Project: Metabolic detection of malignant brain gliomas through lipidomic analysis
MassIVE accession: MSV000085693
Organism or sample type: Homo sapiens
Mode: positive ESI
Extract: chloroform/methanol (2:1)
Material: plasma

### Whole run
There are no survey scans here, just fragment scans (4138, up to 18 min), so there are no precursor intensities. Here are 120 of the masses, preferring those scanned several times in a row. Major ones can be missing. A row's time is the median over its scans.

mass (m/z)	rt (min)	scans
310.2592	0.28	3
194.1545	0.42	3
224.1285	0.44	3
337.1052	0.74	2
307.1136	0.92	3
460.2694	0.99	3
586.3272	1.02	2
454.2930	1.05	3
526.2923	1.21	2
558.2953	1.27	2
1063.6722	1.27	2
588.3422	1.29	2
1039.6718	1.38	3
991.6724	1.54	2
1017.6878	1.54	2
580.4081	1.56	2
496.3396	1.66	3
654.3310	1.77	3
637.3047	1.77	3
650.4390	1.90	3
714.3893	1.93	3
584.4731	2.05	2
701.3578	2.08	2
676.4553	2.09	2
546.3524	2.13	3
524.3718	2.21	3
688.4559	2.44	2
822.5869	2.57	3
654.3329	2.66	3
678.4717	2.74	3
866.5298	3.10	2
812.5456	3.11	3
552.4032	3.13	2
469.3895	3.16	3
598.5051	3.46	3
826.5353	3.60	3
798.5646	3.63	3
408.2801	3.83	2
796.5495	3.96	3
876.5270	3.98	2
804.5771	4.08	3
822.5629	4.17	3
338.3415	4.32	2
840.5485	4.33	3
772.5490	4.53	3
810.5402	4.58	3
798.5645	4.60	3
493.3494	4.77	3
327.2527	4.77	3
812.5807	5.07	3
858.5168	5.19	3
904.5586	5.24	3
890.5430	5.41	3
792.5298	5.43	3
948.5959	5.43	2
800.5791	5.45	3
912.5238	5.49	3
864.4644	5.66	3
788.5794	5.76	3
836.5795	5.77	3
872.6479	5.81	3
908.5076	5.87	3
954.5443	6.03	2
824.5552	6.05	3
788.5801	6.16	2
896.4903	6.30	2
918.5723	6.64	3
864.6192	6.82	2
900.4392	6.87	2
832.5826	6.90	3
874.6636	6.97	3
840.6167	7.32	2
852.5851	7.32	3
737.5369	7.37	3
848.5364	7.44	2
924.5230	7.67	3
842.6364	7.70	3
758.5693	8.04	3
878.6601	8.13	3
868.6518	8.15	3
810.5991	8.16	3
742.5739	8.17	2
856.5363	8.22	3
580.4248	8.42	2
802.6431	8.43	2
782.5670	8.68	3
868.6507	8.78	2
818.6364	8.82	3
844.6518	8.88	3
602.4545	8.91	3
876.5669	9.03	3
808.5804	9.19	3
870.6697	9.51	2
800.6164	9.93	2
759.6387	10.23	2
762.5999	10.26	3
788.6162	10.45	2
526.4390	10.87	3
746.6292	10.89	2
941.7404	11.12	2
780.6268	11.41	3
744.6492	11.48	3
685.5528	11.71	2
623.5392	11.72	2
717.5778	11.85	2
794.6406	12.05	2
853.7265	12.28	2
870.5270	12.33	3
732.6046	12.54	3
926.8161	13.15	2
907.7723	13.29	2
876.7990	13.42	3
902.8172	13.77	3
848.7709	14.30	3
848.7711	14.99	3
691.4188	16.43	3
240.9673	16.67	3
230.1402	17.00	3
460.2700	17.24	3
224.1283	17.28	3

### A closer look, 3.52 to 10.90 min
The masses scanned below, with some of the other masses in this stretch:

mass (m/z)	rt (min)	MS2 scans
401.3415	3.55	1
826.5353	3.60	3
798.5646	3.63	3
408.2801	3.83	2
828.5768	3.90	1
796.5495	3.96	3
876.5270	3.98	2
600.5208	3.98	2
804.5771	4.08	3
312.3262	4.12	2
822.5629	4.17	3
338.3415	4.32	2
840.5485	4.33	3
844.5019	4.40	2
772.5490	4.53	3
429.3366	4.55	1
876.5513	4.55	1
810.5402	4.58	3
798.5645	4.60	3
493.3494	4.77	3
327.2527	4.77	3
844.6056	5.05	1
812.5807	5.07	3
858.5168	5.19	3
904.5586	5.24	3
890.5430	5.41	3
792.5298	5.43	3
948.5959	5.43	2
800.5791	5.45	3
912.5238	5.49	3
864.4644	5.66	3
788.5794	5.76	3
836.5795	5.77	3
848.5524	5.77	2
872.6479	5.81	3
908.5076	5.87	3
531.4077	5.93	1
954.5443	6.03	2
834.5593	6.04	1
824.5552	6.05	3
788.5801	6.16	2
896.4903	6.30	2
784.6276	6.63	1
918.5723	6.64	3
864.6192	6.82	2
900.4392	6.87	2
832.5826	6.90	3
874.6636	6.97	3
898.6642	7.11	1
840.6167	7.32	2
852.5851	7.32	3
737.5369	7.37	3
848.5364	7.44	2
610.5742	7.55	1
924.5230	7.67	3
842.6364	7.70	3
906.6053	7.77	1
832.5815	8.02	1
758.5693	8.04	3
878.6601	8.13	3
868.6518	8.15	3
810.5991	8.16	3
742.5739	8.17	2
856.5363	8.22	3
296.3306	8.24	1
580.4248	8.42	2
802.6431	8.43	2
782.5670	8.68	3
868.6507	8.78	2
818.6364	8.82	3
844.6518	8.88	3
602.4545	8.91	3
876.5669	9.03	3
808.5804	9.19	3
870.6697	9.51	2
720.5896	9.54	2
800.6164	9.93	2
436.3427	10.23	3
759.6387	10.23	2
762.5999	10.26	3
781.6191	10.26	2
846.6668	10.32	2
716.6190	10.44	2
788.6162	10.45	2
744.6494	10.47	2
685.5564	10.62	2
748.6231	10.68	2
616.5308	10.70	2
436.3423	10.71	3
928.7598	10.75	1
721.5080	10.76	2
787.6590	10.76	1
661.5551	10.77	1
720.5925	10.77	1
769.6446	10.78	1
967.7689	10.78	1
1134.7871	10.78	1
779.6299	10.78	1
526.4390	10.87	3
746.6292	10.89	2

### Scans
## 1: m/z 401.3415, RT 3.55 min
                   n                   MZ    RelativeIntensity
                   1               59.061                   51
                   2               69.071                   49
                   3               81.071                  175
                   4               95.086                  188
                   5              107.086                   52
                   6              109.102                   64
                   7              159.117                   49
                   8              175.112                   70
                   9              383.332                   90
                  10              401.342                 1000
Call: C27H44O2, seen as [M+H]+. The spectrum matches 7-Oxocholesterol, CC(C)CCCC(C)C1CCC2C3C(=O)C=C4CC(O)CCC4(C)C3CCC12C (MSI level 2). Belongs to Lipids and lipid-like molecules / Steroids and steroid derivatives.
Peak formulas, by exact mass:
69.071 C5H9+
81.071 C6H9+
95.086 C7H11+
107.086 C8H11+
109.102 C8H13+
159.117 C12H15+
175.112 C12H15O+
383.332 C27H43O+
401.342 C27H45O2+ (precursor)

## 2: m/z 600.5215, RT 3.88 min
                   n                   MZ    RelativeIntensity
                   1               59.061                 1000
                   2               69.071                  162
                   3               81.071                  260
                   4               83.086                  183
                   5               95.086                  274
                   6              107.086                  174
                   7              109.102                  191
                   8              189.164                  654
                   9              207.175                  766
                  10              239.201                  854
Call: Ion formula probably C35H70NO6+.
Peak formulas, by exact mass:
69.071 C5H9+
81.071 C6H9+
83.086 C6H11+
95.086 C7H11+
107.086 C8H11+
109.102 C8H13+
189.164 C14H21+
207.175 C14H23O+
239.201 C15H27O2+

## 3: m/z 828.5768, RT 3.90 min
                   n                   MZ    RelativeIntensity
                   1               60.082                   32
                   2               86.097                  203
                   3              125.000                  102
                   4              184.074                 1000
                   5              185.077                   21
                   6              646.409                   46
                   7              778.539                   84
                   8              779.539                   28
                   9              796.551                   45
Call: Ion formula probably C45H83NO10P+.
Peak formulas, by exact mass:
86.097 C5H12N+
125.000 C2H6O4P+
646.409 C33H61NO9P+
778.539 C44H77NO8P+
796.551 C44H79NO9P+

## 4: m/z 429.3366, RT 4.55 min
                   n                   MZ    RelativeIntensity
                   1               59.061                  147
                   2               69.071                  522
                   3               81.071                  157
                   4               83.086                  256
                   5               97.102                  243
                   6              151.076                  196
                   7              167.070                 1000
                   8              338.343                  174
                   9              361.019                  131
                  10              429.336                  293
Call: Ion formula C28H45O3+; adduct and structure open. Class: Prenol lipids.
Peak formulas, by exact mass:
69.071 C5H9+
81.071 C6H9+
83.086 C6H11+
97.102 C7H13+
151.076 C9H11O2+
167.070 C9H11O3+
429.336 C28H45O3+ (precursor)

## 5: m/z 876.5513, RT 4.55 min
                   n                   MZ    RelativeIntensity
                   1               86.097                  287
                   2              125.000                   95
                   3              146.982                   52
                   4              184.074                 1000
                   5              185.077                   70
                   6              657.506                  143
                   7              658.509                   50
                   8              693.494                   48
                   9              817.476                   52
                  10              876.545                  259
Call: Ion formula C50H80NNaO8P+; adduct and structure open. Class: Glycerophospholipids. This ion alone may not settle the call.
Peak formulas, by exact mass:
86.097 C5H12N+
146.982 C2H5NaO4P+
693.494 C47H65O4+
876.545 C50H80NNaO8P+ (precursor)

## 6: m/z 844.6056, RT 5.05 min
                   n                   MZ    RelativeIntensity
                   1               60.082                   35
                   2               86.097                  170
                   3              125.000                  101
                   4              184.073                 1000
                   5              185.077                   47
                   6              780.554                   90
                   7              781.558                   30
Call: Ion formula probably C46H87NO10P+. This spectrum alone may not be enough to confirm it.
Peak formulas, by exact mass:
86.097 C5H12N+
125.000 C2H6O4P+
780.554 C44H79NO8P+

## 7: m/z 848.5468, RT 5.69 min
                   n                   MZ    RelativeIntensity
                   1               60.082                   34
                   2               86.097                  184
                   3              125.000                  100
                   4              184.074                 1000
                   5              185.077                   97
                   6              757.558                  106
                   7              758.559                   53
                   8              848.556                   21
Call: Ion formula probably C45H80NNaO10P+. This ion alone may not settle the call.
Peak formulas, by exact mass:
86.097 C5H12N+

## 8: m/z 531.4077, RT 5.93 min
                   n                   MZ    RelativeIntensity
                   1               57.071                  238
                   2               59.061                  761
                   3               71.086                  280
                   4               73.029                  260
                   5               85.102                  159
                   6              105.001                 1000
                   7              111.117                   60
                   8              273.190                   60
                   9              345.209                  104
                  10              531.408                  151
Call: Likely CCCCCCCCCCCCOC(=O)CCSCCC(=O)OCCCCCCC(O)CCCCC or a close isomer (C30H58O5S, [M+H]+). Class: Carboxylic acids and derivatives.
Peak formulas, by exact mass:
57.071 C4H9+
71.086 C5H11+
73.029 C3H5O2+
85.102 C6H13+
105.001 C3H5O2S+
111.117 C8H15+
273.190 C15H29O2S+
345.209 C18H33O4S+
531.408 C30H59O5S+ (precursor)

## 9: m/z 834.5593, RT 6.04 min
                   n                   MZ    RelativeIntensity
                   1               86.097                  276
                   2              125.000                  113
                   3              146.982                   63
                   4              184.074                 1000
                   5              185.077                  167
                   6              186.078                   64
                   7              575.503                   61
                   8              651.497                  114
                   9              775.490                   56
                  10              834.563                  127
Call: Ion formula C45H82NNaO9P+; adduct and structure open. Class: Glycerophospholipids. This ion alone may not settle the call.
Peak formulas, by exact mass:
86.097 C5H12N+
146.982 C2H5NaO4P+
775.490 C42H73NaO9P+
834.563 C45H82NNaO9P+ (precursor)

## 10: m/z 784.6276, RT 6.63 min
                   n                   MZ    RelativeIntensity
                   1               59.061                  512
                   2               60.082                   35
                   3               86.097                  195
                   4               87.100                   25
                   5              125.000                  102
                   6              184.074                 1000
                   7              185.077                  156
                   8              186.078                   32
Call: Likely formula C45H86NO7P ([M+H]+, ion C45H87NO7P+). Class: Glycerophospholipids.
Peak formulas, by exact mass:
86.097 C5H12N+
125.000 C2H6O4P+

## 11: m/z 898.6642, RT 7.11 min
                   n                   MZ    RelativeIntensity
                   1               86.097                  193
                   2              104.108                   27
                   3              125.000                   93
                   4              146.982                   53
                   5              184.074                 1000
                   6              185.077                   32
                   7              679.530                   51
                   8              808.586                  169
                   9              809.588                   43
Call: Likely formula C54H94NO8P ([M+H-H2O]+, ion C54H93NO7P+).
Peak formulas, by exact mass:
86.097 C5H12N+
125.000 C2H6O4P+

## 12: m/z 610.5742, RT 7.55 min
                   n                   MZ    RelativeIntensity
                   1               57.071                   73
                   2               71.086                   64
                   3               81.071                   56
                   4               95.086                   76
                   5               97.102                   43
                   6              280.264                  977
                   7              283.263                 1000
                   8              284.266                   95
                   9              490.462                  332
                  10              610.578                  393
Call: Low-mass fragments fit 95.086 C7H11+, 81.071 C6H9+, 71.086 C5H11+, 57.071 C4H9+. Candidate ion formulas, none certain: C38H76NO4+ 0.46.

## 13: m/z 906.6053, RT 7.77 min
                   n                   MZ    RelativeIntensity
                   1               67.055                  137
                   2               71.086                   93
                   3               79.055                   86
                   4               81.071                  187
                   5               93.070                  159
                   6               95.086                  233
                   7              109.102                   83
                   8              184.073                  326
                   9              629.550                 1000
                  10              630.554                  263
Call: Ion formula C47H89NO13P+; adduct and structure open. Class: Glycerophospholipids.
Peak formulas, by exact mass:
67.055 C5H7+
71.086 C5H11+
79.055 C6H7+
81.071 C6H9+
93.070 C7H9+
95.086 C7H11+
109.102 C8H13+
629.550 C41H73O4+

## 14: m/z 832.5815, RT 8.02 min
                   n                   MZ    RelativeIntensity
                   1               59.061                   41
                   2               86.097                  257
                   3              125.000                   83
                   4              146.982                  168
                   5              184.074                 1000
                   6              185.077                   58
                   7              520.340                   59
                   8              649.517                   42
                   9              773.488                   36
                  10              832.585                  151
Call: Ion formula C46H84NNaO8P+; adduct and structure open. Class: Glycerophospholipids. This ion alone may not settle the call.
Peak formulas, by exact mass:
86.097 C5H12N+
146.982 C2H5NaO4P+
832.585 C46H84NNaO8P+ (precursor)

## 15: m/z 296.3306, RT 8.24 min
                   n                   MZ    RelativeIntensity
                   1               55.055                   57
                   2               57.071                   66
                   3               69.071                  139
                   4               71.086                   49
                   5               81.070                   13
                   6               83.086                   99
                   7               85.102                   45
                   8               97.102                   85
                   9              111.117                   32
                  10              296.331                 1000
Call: Ion formula C20H42N+; adduct and structure open.
Peak formulas, by exact mass:
55.055 C4H7+
57.071 C4H9+
69.071 C5H9+
71.086 C5H11+
81.070 C6H9+
83.086 C6H11+
85.102 C6H13+
97.102 C7H13+
111.117 C8H15+
296.331 C20H42N+ (precursor)

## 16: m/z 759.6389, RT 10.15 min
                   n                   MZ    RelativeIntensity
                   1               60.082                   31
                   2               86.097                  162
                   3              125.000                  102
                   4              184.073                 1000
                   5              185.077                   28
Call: Fragments are those of a sphingomyelin. Mass fits SM 38:1;O2, C43H87N2O6P, as [M+H]+.
Peak formulas, by exact mass:
86.097 C5H12N+
125.000 C2H6O4P+

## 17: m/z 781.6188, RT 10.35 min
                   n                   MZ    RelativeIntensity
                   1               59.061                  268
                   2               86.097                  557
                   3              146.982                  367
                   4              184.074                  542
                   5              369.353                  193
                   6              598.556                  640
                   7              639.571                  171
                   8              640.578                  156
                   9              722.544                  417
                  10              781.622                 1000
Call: Comes out with scan 16, and together they fit one molecule, C43H87N2O6P, as [M+H]+ there and [M+Na]+ here. The ion is then C43H87N2NaO6P+.
Peak formulas, by exact mass:
59.061 C2H7N2+
86.097 C5H12N+
640.578 C37H80NNaO3P+
722.544 C40H78NNaO6P+
781.622 C43H87N2NaO6P+ (precursor)

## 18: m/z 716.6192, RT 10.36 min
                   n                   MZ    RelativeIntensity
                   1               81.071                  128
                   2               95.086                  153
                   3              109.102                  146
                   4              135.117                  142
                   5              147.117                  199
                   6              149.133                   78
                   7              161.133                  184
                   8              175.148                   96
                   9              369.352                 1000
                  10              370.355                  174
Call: Candidate ion formulas, none certain: C45H82NO5+ 0.79. If right, neutral C45H78O5, [M+NH4]+. Under C45H82NO5+: fragments: 369.352 C27H45+, 175.148 C13H19+, 161.133 C12H17+, 149.133 C11H17+, 147.117 C11H15+, 135.117 C10H15+, 109.102 C8H13+, 95.086 C7H11+, 81.071 C6H9+.

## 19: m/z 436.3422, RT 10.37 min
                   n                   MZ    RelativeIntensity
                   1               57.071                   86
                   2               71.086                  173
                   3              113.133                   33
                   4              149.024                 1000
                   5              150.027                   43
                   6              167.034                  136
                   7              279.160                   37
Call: Likely formula C26H42O4 ([M+NH4]+, ion C26H46NO4+). Class: Benzene and substituted derivatives.
Peak formulas, by exact mass:
57.071 C4H9+
71.086 C5H11+
149.024 C8H5O3+
167.034 C8H7O4+
Possible structures for C26H42O4 [M+NH4]+ (probability):
Dinonyl phthalate, CCCCCCCCCOC(=O)c1ccccc1C(=O)OCCCCCCCCC: 11%
Octyl decyl phthalate, CCCCCCCCCCOC(=O)c1ccccc1C(=O)OCCCCCCCC: 5%
1-O-heptyl 2-O-undecyl benzene-1,2-dicarboxylate, CCCCCCCCCCCOC(=O)c1ccccc1C(=O)OCCCCCCC: 4%
bis(2-ethylheptyl) benzene-1,2-dicarboxylate, CCCCCC(CC)COC(=O)c1ccccc1C(=O)OCC(CC)CCCCC: 3%
none of these: 77%

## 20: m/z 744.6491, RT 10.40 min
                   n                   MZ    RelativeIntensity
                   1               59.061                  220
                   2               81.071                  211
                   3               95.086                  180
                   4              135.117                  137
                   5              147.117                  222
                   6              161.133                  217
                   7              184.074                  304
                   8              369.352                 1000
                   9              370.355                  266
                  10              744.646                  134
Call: Low-mass fragments fit 161.133 C12H17+, 147.117 C11H15+, 135.117 C10H15+, 95.086 C7H11+, 81.071 C6H9+, 59.061 C2H7N2+.

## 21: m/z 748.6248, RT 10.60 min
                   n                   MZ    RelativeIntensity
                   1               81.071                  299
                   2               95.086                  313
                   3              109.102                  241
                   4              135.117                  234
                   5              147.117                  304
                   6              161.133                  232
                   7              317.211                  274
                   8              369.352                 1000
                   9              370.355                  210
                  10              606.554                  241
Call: Ion formula probably C49H82NO4+.
Peak formulas, by exact mass:
81.071 C6H9+
95.086 C7H11+
109.102 C8H13+
135.117 C10H15+
147.117 C11H15+
161.133 C12H17+
317.211 C20H29O3+
369.352 C27H45+

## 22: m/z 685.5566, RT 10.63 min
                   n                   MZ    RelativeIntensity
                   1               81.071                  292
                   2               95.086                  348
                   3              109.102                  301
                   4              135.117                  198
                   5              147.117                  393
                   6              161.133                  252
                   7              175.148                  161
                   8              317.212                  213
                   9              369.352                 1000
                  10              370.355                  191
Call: Low-mass fragments fit 161.133 C12H17+, 147.117 C11H15+, 135.117 C10H15+, 109.102 C8H13+, 95.086 C7H11+, 81.071 C6H9+. Candidate ion formulas, none certain: C47H73O3+ 0.32.

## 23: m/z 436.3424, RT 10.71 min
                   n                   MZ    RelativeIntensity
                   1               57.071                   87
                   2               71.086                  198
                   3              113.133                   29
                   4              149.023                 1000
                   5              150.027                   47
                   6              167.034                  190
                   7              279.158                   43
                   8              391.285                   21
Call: Likely formula C26H42O4 ([M+NH4]+, ion C26H46NO4+). Class: Benzene and substituted derivatives.
Peak formulas, by exact mass:
57.071 C4H9+
71.086 C5H11+
149.023 C8H5O3+
167.034 C8H7O4+
Possible structures for C26H42O4 [M+NH4]+ (probability):
Dinonyl phthalate, CCCCCCCCCOC(=O)c1ccccc1C(=O)OCCCCCCCCC: 11%
Octyl decyl phthalate, CCCCCCCCCCOC(=O)c1ccccc1C(=O)OCCCCCCCC: 5%
1-O-heptyl 2-O-undecyl benzene-1,2-dicarboxylate, CCCCCCCCCCCOC(=O)c1ccccc1C(=O)OCCCCCCC: 4%
bis(2-ethylheptyl) benzene-1,2-dicarboxylate, CCCCCC(CC)COC(=O)c1ccccc1C(=O)OCC(CC)CCCCC: 3%
none of these: 77%

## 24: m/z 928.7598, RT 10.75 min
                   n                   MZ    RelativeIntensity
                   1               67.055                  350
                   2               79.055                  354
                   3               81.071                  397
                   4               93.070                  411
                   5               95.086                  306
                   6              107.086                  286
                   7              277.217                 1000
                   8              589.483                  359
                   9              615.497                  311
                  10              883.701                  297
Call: Ion formula C57H102NO8+; adduct and structure open. A better scan would help confirm this.
Peak formulas, by exact mass:
67.055 C5H7+
79.055 C6H7+
81.071 C6H9+
93.070 C7H9+
95.086 C7H11+
107.086 C8H11+
277.217 C18H29O2+
589.483 C37H65O5+
615.497 C39H67O5+
883.701 C55H95O8+

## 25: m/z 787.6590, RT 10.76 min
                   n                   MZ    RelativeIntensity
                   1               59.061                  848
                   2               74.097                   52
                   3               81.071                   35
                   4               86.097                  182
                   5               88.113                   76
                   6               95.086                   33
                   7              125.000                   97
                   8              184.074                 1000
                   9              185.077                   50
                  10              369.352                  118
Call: Ion formula probably C45H90N2O6P+. What was isolated is the M+2 isotope of that ion.

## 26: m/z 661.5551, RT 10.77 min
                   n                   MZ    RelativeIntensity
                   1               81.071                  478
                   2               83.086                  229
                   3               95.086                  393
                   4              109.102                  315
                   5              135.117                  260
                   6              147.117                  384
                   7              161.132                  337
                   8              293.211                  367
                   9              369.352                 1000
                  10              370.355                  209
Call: A weak lead: CE 18:4;O, C45H72O3, [M+H]+.
Peak formulas, by exact mass:
81.071 C6H9+
83.086 C6H11+
95.086 C7H11+
109.102 C8H13+
135.117 C10H15+
147.117 C11H15+
161.132 C12H17+
293.211 C18H29O3+
369.352 C27H45+

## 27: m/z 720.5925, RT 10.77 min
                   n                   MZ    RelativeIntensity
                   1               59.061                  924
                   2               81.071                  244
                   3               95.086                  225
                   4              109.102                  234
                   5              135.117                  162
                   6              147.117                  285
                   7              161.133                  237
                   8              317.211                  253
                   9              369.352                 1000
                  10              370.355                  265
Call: Ion formula probably C45H79NNaO4+. This ion alone may not settle the call.
Peak formulas, by exact mass:
81.071 C6H9+
95.086 C7H11+
109.102 C8H13+
135.117 C10H15+
147.117 C11H15+
161.133 C12H17+

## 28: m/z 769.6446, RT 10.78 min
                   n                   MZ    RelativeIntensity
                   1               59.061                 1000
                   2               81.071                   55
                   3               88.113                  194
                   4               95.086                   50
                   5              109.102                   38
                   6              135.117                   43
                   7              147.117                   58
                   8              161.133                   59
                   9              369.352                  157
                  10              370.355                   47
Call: Ion formula probably C48H85N2O5+. This ion alone may not settle the call.
Peak formulas, by exact mass:
59.061 C2H7N2+
81.071 C6H9+
88.113 C5H14N+
95.086 C7H11+
135.117 C10H15+
147.117 C11H15+
161.133 C12H17+

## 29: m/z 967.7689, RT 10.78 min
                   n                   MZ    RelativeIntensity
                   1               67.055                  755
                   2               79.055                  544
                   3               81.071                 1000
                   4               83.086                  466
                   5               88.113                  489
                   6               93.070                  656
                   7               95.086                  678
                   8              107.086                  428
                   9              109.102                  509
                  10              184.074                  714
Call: Low-mass fragments fit 109.102 C8H13+, 107.086 C8H11+, 95.086 C7H11+, 93.070 C7H9+, 88.113 C5H14N+, 83.086 C6H11+, 81.071 C6H9+, 79.055 C6H7+, 67.055 C5H7+.

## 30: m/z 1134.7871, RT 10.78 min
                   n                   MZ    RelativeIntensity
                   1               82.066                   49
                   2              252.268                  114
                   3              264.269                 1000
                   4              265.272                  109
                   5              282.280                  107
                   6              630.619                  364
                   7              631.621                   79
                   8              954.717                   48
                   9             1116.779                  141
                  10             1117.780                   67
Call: Likely formula C60H111NO18 ([M+H]+, ion C60H112NO18+). Class: Sphingolipids.
Peak formulas, by exact mass:
82.066 C5H8N+
252.268 C17H34N+
264.269 C18H34N+
282.280 C18H36NO+
630.619 C42H80NO2+
954.717 C50H100NO15+
1116.779 C60H110NO17+

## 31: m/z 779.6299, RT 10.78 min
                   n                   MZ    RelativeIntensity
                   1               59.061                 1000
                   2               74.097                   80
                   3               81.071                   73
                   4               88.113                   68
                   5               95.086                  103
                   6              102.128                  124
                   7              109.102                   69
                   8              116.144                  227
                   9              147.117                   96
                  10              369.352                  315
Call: Low-mass fragments fit 147.117 C11H15+, 116.144 C7H18N+, 109.102 C8H13+, 102.128 C6H16N+, 95.086 C7H11+, 88.113 C5H14N+, 81.071 C6H9+, 74.097 C4H12N+, 59.061 C2H7N2+.

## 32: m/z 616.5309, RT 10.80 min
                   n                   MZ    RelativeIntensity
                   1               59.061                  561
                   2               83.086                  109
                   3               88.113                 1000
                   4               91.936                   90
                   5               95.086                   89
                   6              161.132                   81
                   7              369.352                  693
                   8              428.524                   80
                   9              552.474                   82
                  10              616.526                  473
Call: Ion formula probably C39H70NO4+. This ion alone may not settle the call.
Peak formulas, by exact mass:
83.086 C6H11+
88.113 C5H14N+
95.086 C7H11+
161.132 C12H17+
369.352 C27H45+
616.526 C39H70NO4+ (precursor)

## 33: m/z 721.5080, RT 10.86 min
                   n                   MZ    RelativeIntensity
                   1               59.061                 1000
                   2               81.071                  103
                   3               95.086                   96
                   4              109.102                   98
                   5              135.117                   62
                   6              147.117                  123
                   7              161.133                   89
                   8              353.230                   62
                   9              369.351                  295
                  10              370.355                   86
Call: Low-mass fragments fit 161.133 C12H17+, 147.117 C11H15+, 135.117 C10H15+, 109.102 C8H13+, 95.086 C7H11+, 81.071 C6H9+, 59.061 C2H7N2+.

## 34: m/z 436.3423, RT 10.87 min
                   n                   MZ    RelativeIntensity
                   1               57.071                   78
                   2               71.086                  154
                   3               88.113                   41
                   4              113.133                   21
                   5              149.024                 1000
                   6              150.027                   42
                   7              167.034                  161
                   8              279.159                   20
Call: Likely formula C26H42O4 ([M+NH4]+, ion C26H46NO4+). Class: Benzene and substituted derivatives.
Peak formulas, by exact mass:
57.071 C4H9+
71.086 C5H11+
149.024 C8H5O3+
167.034 C8H7O4+
Possible structures for C26H42O4 [M+NH4]+ (probability):
Dinonyl phthalate, CCCCCCCCCOC(=O)c1ccccc1C(=O)OCCCCCCCCC: 11%
Octyl decyl phthalate, CCCCCCCCCCOC(=O)c1ccccc1C(=O)OCCCCCCCC: 5%
1-O-heptyl 2-O-undecyl benzene-1,2-dicarboxylate, CCCCCCCCCCCOC(=O)c1ccccc1C(=O)OCCCCCCC: 4%
bis(2-ethylheptyl) benzene-1,2-dicarboxylate, CCCCCC(CC)COC(=O)c1ccccc1C(=O)OCC(CC)CCCCC: 3%
none of these: 77%

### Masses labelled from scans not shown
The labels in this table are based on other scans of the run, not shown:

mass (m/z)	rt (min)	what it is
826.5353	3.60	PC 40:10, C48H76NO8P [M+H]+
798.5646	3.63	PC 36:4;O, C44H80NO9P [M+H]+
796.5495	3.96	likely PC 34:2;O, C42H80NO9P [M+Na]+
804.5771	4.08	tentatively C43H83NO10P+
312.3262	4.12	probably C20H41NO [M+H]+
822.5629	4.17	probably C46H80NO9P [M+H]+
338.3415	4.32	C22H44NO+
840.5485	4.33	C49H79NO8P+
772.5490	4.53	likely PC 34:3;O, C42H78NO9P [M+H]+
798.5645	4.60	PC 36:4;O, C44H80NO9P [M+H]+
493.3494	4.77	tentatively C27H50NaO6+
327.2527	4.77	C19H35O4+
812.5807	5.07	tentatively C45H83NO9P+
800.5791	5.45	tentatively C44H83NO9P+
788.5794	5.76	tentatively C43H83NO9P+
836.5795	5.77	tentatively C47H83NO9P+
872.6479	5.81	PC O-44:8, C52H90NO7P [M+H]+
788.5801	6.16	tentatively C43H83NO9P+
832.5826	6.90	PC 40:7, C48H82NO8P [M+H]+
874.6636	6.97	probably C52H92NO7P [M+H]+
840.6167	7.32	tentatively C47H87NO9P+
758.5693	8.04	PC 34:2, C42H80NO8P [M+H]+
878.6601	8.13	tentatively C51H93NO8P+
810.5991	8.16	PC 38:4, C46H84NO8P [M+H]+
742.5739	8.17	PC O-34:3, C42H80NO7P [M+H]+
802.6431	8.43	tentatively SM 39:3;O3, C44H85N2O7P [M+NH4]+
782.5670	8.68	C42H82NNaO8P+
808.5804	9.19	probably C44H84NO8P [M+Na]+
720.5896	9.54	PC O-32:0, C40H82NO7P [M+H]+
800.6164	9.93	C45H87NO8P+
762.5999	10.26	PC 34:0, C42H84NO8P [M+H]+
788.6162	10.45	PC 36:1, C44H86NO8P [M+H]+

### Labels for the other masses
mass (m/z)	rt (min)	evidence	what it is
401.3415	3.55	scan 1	putatively 7-Oxocholesterol, C27H44O2 [M+H]+
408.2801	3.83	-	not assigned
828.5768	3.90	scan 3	tentatively C45H83NO10P+
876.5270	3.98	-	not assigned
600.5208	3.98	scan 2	tentatively C35H70NO6+
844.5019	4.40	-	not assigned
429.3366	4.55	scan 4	C28H45O3+
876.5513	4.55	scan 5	probably C50H80NNaO8P+
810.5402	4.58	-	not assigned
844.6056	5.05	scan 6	tentatively C46H87NO10P+
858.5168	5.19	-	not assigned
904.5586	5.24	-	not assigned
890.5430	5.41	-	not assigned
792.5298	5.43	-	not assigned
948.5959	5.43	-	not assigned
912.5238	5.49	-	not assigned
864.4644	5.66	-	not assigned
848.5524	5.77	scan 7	tentatively C45H80NNaO10P+
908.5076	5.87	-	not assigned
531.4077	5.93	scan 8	likely CCCCCCCCCCCCOC(=O)CCSCCC(=O)OCCCCCCC(O)CCCCC or an isomer, C30H58O5S [M+H]+, usually a lab contaminant
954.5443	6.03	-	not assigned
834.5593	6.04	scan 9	probably C45H82NNaO9P+
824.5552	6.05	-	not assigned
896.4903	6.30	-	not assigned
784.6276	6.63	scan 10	probably C45H86NO7P [M+H]+
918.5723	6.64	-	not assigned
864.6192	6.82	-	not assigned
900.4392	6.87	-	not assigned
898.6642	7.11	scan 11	probably C54H94NO8P [M+H-H2O]+
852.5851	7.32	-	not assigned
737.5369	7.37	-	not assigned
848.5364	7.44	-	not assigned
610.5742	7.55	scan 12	not assigned
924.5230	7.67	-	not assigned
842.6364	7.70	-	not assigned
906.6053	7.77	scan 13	C47H89NO13P+
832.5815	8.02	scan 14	probably C46H84NNaO8P+
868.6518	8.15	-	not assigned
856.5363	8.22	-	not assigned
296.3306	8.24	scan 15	C20H42N+
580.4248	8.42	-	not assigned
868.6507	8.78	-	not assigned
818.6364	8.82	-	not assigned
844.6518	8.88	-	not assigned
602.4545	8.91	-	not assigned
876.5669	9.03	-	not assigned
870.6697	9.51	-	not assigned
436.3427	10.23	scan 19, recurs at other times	probably C26H42O4 [M+NH4]+ (perhaps background, or a peak's tail)
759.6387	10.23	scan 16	SM 38:1;O2, C43H87N2O6P [M+H]+
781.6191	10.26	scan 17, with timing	probably [M+Na]+ of the molecule that gives 759.6387 (SM 38:1;O2)
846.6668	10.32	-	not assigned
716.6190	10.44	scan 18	not assigned
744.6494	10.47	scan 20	not assigned
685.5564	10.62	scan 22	not assigned
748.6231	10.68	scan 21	tentatively C49H82NO4+
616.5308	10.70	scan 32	tentatively C39H70NO4+
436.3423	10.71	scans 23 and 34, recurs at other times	probably C26H42O4 [M+NH4]+ (perhaps background, or a peak's tail)
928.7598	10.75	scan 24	probably C57H102NO8+
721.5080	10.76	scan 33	not assigned
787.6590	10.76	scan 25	perhaps an isotope peak of C45H90N2O6P+
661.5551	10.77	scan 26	tentatively CE 18:4;O, C45H72O3 [M+H]+
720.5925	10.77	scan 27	tentatively C45H79NNaO4+
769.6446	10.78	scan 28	tentatively C48H85N2O5+
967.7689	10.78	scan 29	not assigned
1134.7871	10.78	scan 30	probably C60H111NO18 [M+H]+
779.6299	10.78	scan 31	not assigned
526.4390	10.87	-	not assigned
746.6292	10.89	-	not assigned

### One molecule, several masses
- At 10.23 min, 2 masses probably come from one molecule, SM 38:1;O2 (C43H87N2O6P): 759.6387 [M+H]+ and 781.6191 [M+Na]+.